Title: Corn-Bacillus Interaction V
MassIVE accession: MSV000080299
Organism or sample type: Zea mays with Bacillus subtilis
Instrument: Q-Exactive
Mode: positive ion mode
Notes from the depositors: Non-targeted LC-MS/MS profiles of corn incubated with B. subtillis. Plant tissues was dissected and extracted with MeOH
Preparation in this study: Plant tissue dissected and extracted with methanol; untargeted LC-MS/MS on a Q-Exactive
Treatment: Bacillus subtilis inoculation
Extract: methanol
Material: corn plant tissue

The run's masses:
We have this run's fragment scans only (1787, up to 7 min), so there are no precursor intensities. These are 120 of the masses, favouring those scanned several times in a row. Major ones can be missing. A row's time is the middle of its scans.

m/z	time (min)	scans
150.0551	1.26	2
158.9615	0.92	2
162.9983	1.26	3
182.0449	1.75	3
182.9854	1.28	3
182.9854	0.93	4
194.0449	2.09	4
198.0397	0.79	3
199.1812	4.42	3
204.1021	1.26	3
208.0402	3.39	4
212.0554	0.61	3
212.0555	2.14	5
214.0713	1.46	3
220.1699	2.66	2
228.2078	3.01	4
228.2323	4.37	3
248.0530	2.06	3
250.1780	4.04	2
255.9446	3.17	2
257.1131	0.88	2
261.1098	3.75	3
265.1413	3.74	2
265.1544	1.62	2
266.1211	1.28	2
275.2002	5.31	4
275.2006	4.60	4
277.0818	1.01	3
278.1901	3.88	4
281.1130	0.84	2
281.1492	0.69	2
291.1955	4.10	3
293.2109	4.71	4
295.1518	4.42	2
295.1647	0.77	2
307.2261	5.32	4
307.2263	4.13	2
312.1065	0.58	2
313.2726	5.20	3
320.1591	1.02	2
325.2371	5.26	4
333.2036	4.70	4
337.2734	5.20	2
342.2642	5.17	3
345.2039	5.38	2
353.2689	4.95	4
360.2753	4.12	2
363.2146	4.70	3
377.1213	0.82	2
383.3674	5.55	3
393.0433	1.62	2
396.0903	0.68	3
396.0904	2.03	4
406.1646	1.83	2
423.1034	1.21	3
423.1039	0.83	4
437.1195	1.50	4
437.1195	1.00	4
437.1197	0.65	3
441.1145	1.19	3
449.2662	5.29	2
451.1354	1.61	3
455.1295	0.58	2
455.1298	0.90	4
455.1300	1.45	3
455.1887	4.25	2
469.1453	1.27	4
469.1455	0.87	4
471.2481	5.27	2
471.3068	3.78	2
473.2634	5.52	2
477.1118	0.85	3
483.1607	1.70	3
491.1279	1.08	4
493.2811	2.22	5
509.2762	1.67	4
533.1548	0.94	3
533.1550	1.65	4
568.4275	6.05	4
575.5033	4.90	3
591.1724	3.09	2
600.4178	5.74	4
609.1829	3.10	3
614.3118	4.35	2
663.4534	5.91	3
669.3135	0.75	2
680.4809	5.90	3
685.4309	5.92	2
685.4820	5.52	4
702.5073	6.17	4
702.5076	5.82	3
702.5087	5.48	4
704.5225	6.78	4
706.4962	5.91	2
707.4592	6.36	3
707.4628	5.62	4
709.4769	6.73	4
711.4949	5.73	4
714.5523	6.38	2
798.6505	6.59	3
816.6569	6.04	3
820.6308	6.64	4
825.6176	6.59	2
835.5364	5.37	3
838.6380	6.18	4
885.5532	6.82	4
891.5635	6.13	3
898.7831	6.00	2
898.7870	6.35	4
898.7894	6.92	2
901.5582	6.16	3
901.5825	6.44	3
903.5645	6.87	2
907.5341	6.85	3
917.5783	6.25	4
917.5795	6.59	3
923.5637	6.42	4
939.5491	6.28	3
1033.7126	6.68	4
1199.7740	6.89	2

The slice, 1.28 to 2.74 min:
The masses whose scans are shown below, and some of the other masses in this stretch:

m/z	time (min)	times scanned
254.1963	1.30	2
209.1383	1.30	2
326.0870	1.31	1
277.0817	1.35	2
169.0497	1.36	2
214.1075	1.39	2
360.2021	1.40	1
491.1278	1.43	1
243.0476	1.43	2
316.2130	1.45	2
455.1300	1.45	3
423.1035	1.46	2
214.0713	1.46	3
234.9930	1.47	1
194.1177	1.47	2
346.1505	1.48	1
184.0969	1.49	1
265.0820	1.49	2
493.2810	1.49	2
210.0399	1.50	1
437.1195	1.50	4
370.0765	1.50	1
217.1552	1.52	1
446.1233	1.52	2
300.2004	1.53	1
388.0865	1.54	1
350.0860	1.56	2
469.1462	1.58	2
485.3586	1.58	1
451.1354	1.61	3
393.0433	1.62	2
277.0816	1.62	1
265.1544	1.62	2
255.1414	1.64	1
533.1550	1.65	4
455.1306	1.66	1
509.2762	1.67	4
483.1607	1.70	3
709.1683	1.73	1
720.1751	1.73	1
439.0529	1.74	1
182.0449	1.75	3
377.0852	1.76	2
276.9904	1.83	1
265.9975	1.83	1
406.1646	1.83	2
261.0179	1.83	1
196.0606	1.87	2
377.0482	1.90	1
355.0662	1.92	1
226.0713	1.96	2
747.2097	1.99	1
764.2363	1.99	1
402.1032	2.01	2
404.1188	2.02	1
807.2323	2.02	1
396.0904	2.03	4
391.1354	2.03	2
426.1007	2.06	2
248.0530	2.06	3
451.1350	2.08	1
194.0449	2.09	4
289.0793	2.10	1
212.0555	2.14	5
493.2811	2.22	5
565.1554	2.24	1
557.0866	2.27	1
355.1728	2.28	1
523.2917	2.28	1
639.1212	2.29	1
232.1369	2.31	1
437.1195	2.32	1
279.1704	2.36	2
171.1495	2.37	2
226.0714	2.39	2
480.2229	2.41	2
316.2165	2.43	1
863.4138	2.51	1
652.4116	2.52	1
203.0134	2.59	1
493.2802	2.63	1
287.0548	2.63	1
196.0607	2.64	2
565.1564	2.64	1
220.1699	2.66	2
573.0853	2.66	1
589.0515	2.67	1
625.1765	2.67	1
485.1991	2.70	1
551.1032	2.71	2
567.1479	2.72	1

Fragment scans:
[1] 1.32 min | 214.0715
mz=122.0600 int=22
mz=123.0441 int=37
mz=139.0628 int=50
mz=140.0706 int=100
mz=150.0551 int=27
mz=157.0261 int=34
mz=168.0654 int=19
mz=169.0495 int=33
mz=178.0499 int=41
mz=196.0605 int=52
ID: Ion C9H12NO5+, likely [M+H]+ of C9H11NO5; structure open. Estimated probability 0.96.
Peaks: 196.0605 C9H10NO4+; 178.0499 C9H8NO3+; 169.0495 C8H9O4+; 168.0654 C8H10NO3+; 150.0551 C8H8NO2+; 140.0706 C7H10NO2+; 139.0628 C7H9NO2+•; 123.0441 C7H7O2+; 122.0600 C7H8NO+

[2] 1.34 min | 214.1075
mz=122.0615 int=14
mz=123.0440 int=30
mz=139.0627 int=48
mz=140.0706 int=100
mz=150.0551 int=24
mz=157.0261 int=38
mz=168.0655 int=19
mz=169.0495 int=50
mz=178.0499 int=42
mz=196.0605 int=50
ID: The ion is C10H16NO4+. Estimated probability 0.90.
Peaks: 169.0495 C8H9O4+; 168.0655 C8H10NO3+; 150.0551 C8H8NO2+; 140.0706 C7H10NO2+; 139.0627 C7H9NO2+•; 123.0440 C7H7O2+

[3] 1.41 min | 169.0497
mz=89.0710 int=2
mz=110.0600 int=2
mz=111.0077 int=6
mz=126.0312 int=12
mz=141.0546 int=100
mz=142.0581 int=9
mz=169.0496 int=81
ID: The ion is C8H9O4+. Estimated probability 1.00.
Peaks: 169.0496 C8H9O4+ (precursor); 141.0546 C7H9O3+; 126.0312 C6H6O3+•; 111.0077 C5H3O3+

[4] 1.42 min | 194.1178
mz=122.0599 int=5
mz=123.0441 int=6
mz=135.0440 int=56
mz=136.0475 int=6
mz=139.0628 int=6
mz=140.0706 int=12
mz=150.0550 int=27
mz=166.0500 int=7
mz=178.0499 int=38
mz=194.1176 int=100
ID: The ion is C11H16NO2+. Estimated probability 0.98.
Peaks: 194.1176 C11H16NO2+ (precursor); 150.0550 C8H8NO2+; 140.0706 C7H10NO2+; 139.0628 C7H9NO2+•; 135.0440 C8H7O2+; 123.0441 C7H7O2+; 122.0599 C7H8NO+

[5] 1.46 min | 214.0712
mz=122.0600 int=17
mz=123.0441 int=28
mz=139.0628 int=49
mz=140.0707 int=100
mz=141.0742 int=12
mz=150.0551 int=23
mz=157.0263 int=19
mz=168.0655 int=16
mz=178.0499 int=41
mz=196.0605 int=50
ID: Ion C9H12NO5+, likely [M+H]+ of C9H11NO5; structure open. Estimated probability 0.97.
Peaks: 196.0605 C9H10NO4+; 178.0499 C9H8NO3+; 168.0655 C8H10NO3+; 150.0551 C8H8NO2+; 140.0707 C7H10NO2+; 139.0628 C7H9NO2+•; 123.0441 C7H7O2+; 122.0600 C7H8NO+

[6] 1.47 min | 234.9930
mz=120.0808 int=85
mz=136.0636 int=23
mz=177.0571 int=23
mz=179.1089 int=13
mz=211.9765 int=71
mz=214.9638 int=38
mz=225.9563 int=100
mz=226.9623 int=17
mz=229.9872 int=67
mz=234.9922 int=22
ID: Reads as inorganic or metal-containing ion. Estimated probability 0.80.

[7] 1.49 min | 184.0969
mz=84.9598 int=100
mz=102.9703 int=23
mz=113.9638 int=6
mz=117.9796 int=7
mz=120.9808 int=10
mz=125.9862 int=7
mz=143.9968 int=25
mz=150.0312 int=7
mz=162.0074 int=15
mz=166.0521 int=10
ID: Best ion formula, uncertain: C9H14NO3+. This spectrum alone may not be enough to confirm it. Some main peaks are unassigned, so the spectrum may be mixed.

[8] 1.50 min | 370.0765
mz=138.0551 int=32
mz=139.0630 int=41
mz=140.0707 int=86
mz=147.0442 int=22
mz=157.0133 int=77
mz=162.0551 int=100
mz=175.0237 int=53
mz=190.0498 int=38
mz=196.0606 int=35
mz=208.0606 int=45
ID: Best ion formula, uncertain: C15H16NO10+. This scan alone may not settle the call. Estimated probability 0.88.
Peaks: 208.0606 C10H10NO4+; 196.0606 C9H10NO4+; 190.0498 C10H8NO3+; 175.0237 C6H7O6+; 162.0551 C9H8NO2+; 157.0133 C6H5O5+; 147.0442 C9H7O2+; 140.0707 C7H10NO2+; 139.0630 C7H9NO2+•; 138.0551 C7H8NO2+

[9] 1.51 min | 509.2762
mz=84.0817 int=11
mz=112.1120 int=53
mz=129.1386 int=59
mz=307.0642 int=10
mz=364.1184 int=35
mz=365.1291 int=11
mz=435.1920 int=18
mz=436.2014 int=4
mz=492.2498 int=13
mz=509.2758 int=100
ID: Ion C28H37N4O5+, likely [M+H]+ of C28H36N4O5; structure open. Estimated probability 0.97.
Peaks: 509.2758 C28H37N4O5+ (precursor); 492.2498 C28H34N3O5+; 435.1920 C25H27N2O5+; 364.1184 C21H18NO5+; 129.1386 C7H17N2+; 112.1120 C7H14N+; 84.0817 C5H10N+

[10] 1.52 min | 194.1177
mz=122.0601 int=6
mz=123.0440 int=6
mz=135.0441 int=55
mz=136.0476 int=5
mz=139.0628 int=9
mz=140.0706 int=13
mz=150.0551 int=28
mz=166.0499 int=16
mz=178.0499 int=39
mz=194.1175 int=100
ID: The ion is C11H16NO2+. Estimated probability 0.98.
Peaks: 194.1175 C11H16NO2+ (precursor); 150.0551 C8H8NO2+; 140.0706 C7H10NO2+; 139.0628 C7H9NO2+•; 135.0441 C8H7O2+; 123.0440 C7H7O2+; 122.0601 C7H8NO+

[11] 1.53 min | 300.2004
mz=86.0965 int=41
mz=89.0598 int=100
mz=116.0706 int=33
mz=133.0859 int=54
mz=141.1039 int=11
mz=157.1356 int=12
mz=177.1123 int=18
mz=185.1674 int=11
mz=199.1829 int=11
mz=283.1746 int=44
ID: Best ion formula, uncertain: C12H30NO7+. This scan alone may not settle the call. Estimated probability 0.88.
Peaks: 283.1746 C12H27O7+; 133.0859 C6H13O3+; 89.0598 C4H9O2+

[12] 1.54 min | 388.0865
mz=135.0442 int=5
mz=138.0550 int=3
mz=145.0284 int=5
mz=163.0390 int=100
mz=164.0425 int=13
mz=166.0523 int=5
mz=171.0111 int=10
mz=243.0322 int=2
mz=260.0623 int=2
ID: Ion C15H18NO11+, likely [M+NH4]+ of C15H14O11; structure open. This scan alone may not settle the call. Estimated probability 0.81.
Chance of each structure for C15H14O11 [M+NH4]+: 2-O-Caffeoylhydroxycitric acid, O=C(O)CC(O)(C(=O)O)C(OC(=O)C=Cc1ccc(O)c(O)c1)C(=O)O, p=19%; other, p=81%
Peaks: 163.0390 C9H7O3+; 145.0284 C9H5O2+; 135.0442 C8H7O2+

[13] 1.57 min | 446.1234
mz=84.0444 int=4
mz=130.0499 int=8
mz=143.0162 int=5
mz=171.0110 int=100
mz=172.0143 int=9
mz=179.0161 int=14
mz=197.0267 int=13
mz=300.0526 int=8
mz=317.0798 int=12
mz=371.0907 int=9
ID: Ion C17H24N3O9S+, likely [M+H]+ of C17H23N3O9S; structure open. Estimated probability 1.00.
Chance of each structure for C17H23N3O9S [M+H]+: COc1cc(O)cc(SCC(NC(=O)CCC(N)C(=O)O)C(=O)NCC(=O)O)c1O, p=7%; Cc1c(O)cc(O)c(O)c1SCC(NC(=O)CCC(N)C(=O)O)C(=O)NCC(=O)O (in silico), p=4%; Cc1cc(O)c(O)c(O)c1SCC(NC(=O)CCC(N)C(=O)O)C(=O)NCC(=O)O (in silico), p=4%; Cc1c(SCC(NC(=O)CCC(N)C(=O)O)C(=O)NCC(=O)O)cc(O)c(O)c1O (in silico), p=3%; other, p=82%
Peaks: 371.0907 C15H19N2O7S+; 317.0798 C12H17N2O6S+; 300.0526 C12H14NO6S+; 197.0267 C9H9O3S+; 179.0161 C9H7O2S+; 171.0110 C7H7O3S+; 143.0162 C6H7O2S+; 130.0499 C5H8NO3+; 84.0444 C4H6NO+

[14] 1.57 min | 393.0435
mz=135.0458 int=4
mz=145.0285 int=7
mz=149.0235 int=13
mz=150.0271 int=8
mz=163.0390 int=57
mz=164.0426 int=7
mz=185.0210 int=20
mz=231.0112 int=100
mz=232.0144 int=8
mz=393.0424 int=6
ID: Appears at about the same time as scan 12, and together they fit one molecule, C15H14O11, as [M+NH4]+ there and [M+Na]+ here. [M+Na]+ of C15H14O11; best candidate, uncertain: 2-O-Caffeoylhydroxycitric acid, O=C(O)CC(O)(C(=O)O)C(OC(=O)C=Cc1ccc(O)c(O)c1)C(=O)O. Estimated probability 0.59.
Chance of each structure for C15H14O11 [M+Na]+: 2-O-Caffeoylhydroxycitric acid, O=C(O)CC(O)(C(=O)O)C(OC(=O)C=Cc1ccc(O)c(O)c1)C(=O)O, p=59%; other, p=41%
Peaks: 393.0424 C15H14NaO11+ (precursor); 231.0112 C6H8NaO8+; 185.0210 C9H6NaO3+; 163.0390 C9H7O3+; 149.0235 C8H5O3+; 145.0285 C9H5O2+

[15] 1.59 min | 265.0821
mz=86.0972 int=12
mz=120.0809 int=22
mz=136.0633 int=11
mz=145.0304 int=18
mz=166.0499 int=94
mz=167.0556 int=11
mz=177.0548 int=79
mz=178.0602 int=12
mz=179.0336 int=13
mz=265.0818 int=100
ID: The ion is C12H13N2O5+. This scan alone may not settle the call. Estimated probability 0.98.
Peaks: 265.0818 C12H13N2O5+ (precursor); 179.0336 C9H7O4+; 177.0548 C10H9O3+; 166.0499 C8H8NO3+; 136.0633 C7H8N2O+•; 120.0809 C8H10N+

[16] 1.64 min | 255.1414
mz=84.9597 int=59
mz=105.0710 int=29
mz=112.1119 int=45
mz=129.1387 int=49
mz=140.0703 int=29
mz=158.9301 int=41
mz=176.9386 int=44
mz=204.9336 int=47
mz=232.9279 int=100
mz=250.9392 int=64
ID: Low-mass fragments fit 129.1387 C7H17N2+.

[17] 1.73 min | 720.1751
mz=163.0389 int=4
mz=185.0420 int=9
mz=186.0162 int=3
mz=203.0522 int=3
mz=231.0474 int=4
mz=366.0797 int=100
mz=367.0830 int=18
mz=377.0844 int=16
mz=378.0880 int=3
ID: Ranked ion formulas (unconfirmed): C30H35NNaO18+ 0.27.

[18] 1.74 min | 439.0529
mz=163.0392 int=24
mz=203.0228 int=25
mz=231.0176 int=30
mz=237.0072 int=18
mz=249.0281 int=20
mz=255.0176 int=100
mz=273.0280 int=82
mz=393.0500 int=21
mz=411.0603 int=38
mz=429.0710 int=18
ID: Reads as metal adduct ion. Estimated probability 0.85.

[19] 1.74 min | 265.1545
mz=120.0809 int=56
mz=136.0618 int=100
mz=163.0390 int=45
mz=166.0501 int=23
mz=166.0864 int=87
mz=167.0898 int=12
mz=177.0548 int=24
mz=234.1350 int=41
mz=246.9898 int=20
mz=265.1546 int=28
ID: Ion C14H21N2O3+, likely [M+H]+ of C14H20N2O3; structure open. This scan alone may not settle the call. Estimated probability 0.80.
Peaks: 265.1546 C14H21N2O3+ (precursor); 177.0548 C10H9O3+; 166.0864 C9H12NO2+; 166.0501 C8H8NO3+; 163.0390 C9H7O3+; 120.0809 C8H10N+

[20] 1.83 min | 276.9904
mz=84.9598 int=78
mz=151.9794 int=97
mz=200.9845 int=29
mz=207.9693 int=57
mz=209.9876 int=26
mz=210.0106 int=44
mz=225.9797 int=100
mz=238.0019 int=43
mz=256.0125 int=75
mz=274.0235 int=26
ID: Reads as calcium adduct ion (CaC7H10N2O5Cl+). Estimated probability 0.61.

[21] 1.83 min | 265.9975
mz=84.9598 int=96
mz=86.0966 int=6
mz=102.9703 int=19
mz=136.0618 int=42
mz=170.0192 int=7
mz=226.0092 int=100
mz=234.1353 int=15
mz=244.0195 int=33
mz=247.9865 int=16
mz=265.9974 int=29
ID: Mass differences fit H2O to 247.9865.

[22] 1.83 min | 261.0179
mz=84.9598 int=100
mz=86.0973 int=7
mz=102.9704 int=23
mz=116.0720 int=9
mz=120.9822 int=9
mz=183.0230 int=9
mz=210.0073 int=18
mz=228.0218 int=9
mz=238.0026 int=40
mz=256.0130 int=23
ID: Reads as calcium adduct ion (CaC10H9N2O4+). Estimated probability 0.55.

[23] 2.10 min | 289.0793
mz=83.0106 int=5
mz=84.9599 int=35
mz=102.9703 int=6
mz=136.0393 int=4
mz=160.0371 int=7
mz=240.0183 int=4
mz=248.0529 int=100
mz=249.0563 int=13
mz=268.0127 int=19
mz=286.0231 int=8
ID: Best ion formula, uncertain: C12H14N2NaO5+. This ion alone may not settle the call. Estimated probability 0.87.
Peaks: 248.0529 C10H11NNaO5+; 160.0371 C7H7NNaO2+; 83.0106 C2H4NaO2+

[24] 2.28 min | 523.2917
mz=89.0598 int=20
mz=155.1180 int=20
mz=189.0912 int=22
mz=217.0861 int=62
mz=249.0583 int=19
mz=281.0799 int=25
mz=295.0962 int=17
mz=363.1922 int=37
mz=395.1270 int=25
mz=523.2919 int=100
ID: Ion C29H39N4O5+, likely [M+H]+ of C29H38N4O5; structure open. This scan alone may not settle the call. Estimated probability 0.89.
Chance of each structure for C29H38N4O5 [M+H]+: Ephedradine B, COc1cc(C2Oc3ccc4cc3C2C(=O)N2CCCCNCCCNC4CC(O)=NCCC2)ccc1O, p=9%; COc1cc2cc3c1OC(c1ccc(O)cc1)C3C(=O)N1CCCCNCCCNC2CC(=O)NCCC1, p=5%; COc1ccc(C2Oc3c(O)cc4cc3C2C(=O)N2CCCCNCCCNC4CC(=O)NCCC2)cc1 (in silico), p=4%; other, p=82%
Peaks: 523.2919 C29H39N4O5+ (precursor); 363.1922 C19H27N2O5+; 295.0962 C18H15O4+; 281.0799 C17H13O4+; 217.0861 C13H13O3+; 189.0912 C12H13O2+; 155.1180 C8H15N2O+

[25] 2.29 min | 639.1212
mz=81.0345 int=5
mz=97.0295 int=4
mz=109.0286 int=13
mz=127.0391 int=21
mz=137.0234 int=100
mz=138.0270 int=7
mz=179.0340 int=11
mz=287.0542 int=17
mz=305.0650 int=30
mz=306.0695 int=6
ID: Ion C27H27O18+, likely [M+H]+ of C27H26O18; structure open. Estimated probability 0.75.
Chance of each structure for C27H26O18 [M+H]+: O=C(O)CC(=O)OCC1OC(OC2=C(c3ccc(O)c(O)c3)OC3C=C(O)C=C(O)C3C2=O)C(O)C(OC(=O)CC(=O)O)C1O (in silico), p=10%; O=C(O)CC(=O)OCC1OC(OC2=C(c3ccc(O)c(O)c3)OC3C=C(O)C=C(O)C3C2=O)C(O)C(O)C1OC(=O)CC(=O)O (in silico), p=5%; other, p=85%
Peaks: 305.0650 C15H13O7+; 287.0542 C15H11O6+; 179.0340 C9H7O4+; 137.0234 C7H5O3+; 127.0391 C6H7O3+; 109.0286 C6H5O2+; 81.0345 C5H5O+

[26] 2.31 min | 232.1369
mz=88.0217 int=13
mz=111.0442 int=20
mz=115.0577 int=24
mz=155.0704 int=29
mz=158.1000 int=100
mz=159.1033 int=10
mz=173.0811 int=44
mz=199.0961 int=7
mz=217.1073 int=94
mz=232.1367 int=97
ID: No annotation.

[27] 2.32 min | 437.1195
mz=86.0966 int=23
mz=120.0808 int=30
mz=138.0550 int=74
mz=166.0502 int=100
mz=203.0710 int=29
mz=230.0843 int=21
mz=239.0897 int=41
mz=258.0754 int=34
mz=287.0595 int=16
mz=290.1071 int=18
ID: Low-mass fragments fit 120.0808 C8H10N+, 86.0966 C5H12N+. Possible markers: 120.0808 (phenylalanine immonium), 86.0966 (leucine or isoleucine immonium).

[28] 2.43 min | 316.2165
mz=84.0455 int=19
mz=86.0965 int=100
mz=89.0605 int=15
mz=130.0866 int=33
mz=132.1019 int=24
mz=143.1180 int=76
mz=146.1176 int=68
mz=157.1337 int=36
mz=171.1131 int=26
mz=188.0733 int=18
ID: Low-mass fragments fit 157.1337 C8H17N2O+, 143.1180 C7H15N2O+, 89.0605 C4H9O2+, 86.0965 C5H12N+. Possible markers: 86.0965 (leucine or isoleucine immonium).

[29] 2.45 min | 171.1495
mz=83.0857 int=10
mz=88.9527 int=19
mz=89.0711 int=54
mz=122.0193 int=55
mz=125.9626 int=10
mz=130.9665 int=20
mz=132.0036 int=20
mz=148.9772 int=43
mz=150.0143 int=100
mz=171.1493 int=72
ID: Best ion formula, uncertain: C9H19N2O+. This ion alone may not settle the call. Some main peaks are unassigned, so the spectrum may be mixed.

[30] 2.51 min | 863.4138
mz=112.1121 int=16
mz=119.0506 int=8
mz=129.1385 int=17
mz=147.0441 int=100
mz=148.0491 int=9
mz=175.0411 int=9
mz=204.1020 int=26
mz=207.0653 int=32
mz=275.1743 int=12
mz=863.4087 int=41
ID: Low-mass fragments fit 129.1385 C7H17N2+, 112.1121 C7H14N+.

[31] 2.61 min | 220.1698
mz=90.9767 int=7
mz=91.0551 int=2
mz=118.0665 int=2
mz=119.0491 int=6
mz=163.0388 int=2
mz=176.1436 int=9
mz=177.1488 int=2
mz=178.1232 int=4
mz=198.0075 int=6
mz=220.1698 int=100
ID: Ion C14H22NO+, likely [M+H]+ of C14H21NO; structure open.

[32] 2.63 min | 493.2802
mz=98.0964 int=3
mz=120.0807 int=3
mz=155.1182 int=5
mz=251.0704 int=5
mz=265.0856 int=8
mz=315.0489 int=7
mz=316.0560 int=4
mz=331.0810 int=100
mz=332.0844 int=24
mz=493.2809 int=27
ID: Best ion formula, uncertain: C28H37N4O4+. Some main peaks are unassigned, so the spectrum may be mixed.

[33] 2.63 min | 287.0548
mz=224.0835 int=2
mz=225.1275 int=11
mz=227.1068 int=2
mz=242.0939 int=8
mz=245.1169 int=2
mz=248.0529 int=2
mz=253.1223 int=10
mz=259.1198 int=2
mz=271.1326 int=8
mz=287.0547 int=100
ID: Best ion formula, uncertain: C15H11O6+. This scan alone may not settle the call.

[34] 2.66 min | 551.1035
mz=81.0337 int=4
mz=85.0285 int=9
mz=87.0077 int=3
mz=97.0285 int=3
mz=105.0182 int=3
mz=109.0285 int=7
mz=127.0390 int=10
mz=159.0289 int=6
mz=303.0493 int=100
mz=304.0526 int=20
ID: C24H22O15, seen as [M+H]+. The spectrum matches Quercetin 3-O-malonylglucoside, O=C(O)CC(=O)OCC1OC(Oc2c(-c3ccc(O)c(O)c3)oc3cc(O)cc(O)c3c2=O)C(O)C(O)C1O (MSI level 2). Regioisomers cannot be ruled out by MS2.
Peaks: 303.0493 C15H11O7+; 159.0289 C6H7O5+; 127.0390 C6H7O3+; 109.0285 C6H5O2+; 105.0182 C3H5O4+; 97.0285 C5H5O2+; 87.0077 C3H3O3+; 85.0285 C4H5O2+; 81.0337 C5H5O+

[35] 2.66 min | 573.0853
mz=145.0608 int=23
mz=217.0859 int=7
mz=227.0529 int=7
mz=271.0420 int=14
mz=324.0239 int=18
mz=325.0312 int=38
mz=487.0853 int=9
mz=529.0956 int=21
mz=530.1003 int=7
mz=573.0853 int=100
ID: Appears at about the same time as scan 34, and together they fit one molecule, C24H22O15, as [M+H]+ there and [M+Na]+ here. [M+Na]+ of C24H22O15; a weak lead is Quercetin 3-O-malonylglucoside, O=C(O)CC(=O)OCC1OC(Oc2c(-c3ccc(O)c(O)c3)oc3cc(O)cc(O)c3c2=O)C(O)C(O)C1O or something close to it. Estimated probability 0.52.
Peaks: 573.0853 C24H22NaO15+ (precursor); 529.0956 C23H22NaO13+; 487.0853 C21H20NaO12+; 325.0312 C15H10NaO7+; 324.0239 C15H9NaO7+•; 271.0420 C9H12NaO8+; 227.0529 C8H12NaO6+; 217.0859 C13H13O3+

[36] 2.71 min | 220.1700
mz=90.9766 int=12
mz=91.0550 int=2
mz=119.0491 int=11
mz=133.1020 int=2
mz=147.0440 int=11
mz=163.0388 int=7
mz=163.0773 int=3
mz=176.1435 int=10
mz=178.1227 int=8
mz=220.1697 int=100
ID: Ion C14H22NO+, likely [M+H]+ of C14H21NO; structure open.

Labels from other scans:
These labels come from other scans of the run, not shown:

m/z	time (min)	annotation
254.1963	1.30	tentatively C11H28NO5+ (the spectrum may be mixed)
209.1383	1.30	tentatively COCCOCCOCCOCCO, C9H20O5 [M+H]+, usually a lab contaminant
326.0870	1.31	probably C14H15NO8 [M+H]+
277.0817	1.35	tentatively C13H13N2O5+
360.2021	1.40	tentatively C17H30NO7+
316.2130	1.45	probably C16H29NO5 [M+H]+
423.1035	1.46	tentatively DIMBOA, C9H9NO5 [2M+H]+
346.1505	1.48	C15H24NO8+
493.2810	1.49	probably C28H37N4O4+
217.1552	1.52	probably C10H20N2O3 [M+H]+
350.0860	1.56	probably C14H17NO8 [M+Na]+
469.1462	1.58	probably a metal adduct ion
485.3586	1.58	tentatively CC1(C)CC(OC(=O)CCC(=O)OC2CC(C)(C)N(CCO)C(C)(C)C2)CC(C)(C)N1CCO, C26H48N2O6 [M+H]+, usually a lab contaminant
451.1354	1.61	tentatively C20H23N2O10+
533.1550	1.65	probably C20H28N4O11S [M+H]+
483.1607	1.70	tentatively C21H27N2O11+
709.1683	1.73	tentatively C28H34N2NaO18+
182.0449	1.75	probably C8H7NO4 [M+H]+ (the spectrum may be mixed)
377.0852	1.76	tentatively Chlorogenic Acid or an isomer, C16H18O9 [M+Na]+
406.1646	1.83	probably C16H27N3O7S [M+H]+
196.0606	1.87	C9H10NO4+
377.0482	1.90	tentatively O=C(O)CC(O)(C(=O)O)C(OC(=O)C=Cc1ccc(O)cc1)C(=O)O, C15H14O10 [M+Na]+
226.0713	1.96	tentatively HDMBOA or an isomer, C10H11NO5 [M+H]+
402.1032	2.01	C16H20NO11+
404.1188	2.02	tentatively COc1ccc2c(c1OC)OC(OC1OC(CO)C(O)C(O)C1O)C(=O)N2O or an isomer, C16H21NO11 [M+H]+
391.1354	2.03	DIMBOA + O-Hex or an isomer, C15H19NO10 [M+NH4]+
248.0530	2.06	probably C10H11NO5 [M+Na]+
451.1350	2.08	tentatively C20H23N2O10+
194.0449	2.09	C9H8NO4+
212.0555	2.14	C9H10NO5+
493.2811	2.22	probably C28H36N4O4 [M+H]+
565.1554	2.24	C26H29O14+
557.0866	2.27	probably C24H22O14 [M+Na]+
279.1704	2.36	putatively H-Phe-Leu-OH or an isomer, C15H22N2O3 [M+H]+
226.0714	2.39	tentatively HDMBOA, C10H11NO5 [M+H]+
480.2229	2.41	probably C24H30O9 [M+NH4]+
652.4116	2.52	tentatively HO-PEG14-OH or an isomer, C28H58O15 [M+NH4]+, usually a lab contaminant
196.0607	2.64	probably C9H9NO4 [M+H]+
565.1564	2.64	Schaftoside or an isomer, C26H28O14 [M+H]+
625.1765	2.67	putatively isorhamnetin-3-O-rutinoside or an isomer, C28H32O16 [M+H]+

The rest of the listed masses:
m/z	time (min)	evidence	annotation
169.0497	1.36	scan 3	C8H9O4+
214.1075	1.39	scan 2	C10H16NO4+
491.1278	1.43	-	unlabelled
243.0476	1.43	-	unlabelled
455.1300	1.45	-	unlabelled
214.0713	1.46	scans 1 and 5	probably C9H11NO5 [M+H]+
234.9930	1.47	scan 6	probably an inorganic or metal-containing ion
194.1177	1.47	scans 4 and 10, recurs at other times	C11H16NO2+ (perhaps background, or a peak's tail)
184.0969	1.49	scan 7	tentatively C9H14NO3+ (the spectrum may be mixed)
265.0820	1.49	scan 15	probably C12H13N2O5+
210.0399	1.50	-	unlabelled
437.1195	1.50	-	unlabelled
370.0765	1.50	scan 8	tentatively C15H16NO10+
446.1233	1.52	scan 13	probably C17H23N3O9S [M+H]+
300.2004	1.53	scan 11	tentatively C12H30NO7+
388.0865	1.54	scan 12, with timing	probably [M+NH4]+ of the molecule that gives 393.0433 (tentatively 2-O-Caffeoylhydroxycitric acid)
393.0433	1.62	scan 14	tentatively 2-O-Caffeoylhydroxycitric acid, C15H14O11 [M+Na]+
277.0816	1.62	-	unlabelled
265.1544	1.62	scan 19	probably C14H20N2O3 [M+H]+
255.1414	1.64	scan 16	unlabelled
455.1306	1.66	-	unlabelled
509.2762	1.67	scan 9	probably C28H36N4O5 [M+H]+
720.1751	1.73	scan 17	unlabelled
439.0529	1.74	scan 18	probably a metal adduct ion
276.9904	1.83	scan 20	probably a calcium adduct ion
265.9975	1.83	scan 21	unlabelled
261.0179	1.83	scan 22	probably a calcium adduct ion
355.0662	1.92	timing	probably [M+H]+ of the molecule that gives 377.0482 (C15H14O10)
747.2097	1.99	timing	probably [2M+H]+ of the molecule that gives 391.1354 (DIMBOA + O-Hex or an isomer)
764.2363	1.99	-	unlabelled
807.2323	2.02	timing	probably [2M+H]+ of the molecule that gives 404.1188 (C16H21NO11)
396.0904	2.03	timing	probably [M+Na]+ of the molecule that gives 391.1354 (DIMBOA + O-Hex or an isomer)
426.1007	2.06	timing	probably [M+Na]+ of the molecule that gives 404.1188 (C16H21NO11)
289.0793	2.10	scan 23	tentatively C12H14N2NaO5+
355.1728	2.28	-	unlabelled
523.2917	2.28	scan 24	probably C29H38N4O5 [M+H]+
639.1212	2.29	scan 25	probably C27H26O18 [M+H]+
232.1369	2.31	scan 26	unlabelled
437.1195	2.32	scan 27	unlabelled
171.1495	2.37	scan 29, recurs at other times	tentatively C9H19N2O+ (the spectrum may be mixed) (perhaps background, or a peak's tail)
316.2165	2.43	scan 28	unlabelled
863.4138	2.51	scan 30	unlabelled
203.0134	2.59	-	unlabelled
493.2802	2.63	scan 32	tentatively C28H37N4O4+ (the spectrum may be mixed)
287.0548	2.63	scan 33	tentatively C15H11O6+
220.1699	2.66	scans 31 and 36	probably C14H21NO [M+H]+
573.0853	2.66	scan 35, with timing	probably [M+Na]+ of the molecule that gives 551.1032 (putatively Quercetin 3-O-malonylglucoside or an isomer)
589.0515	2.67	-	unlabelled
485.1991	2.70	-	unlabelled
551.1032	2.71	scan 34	putatively Quercetin 3-O-malonylglucoside or an isomer, C24H22O15 [M+H]+
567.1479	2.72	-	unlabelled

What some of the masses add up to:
- At 1.62 min, 2 masses probably come from one molecule, tentatively 2-O-Caffeoylhydroxycitric acid (C15H14O11): 393.0433 [M+Na]+ and 388.0865 [M+NH4]+.
- At 1.90 min, 2 masses probably come from one molecule, tentatively O=C(O)CC(O)(C(=O)O)C(OC(=O)C=Cc1ccc(O)cc1)C(=O)O (C15H14O10): 377.0482 [M+Na]+ and 355.0662 [M+H]+.
- At 2.02 min, 3 masses probably come from one molecule, tentatively COc1ccc2c(c1OC)OC(OC1OC(CO)C(O)C(O)C1O)C(=O)N2O or an isomer (C16H21NO11): 404.1188 [M+H]+, 426.1007 [M+Na]+ and 807.2323 [2M+H]+.
- At 2.03 min, 3 masses probably come from one molecule, DIMBOA + O-Hex or an isomer (C15H19NO10): 391.1354 [M+NH4]+, 396.0904 [M+Na]+ and 747.2097 [2M+H]+.
- At 2.71 min, 2 masses probably come from one molecule, putatively Quercetin 3-O-malonylglucoside or an isomer (C24H22O15): 551.1032 [M+H]+ and 573.0853 [M+Na]+.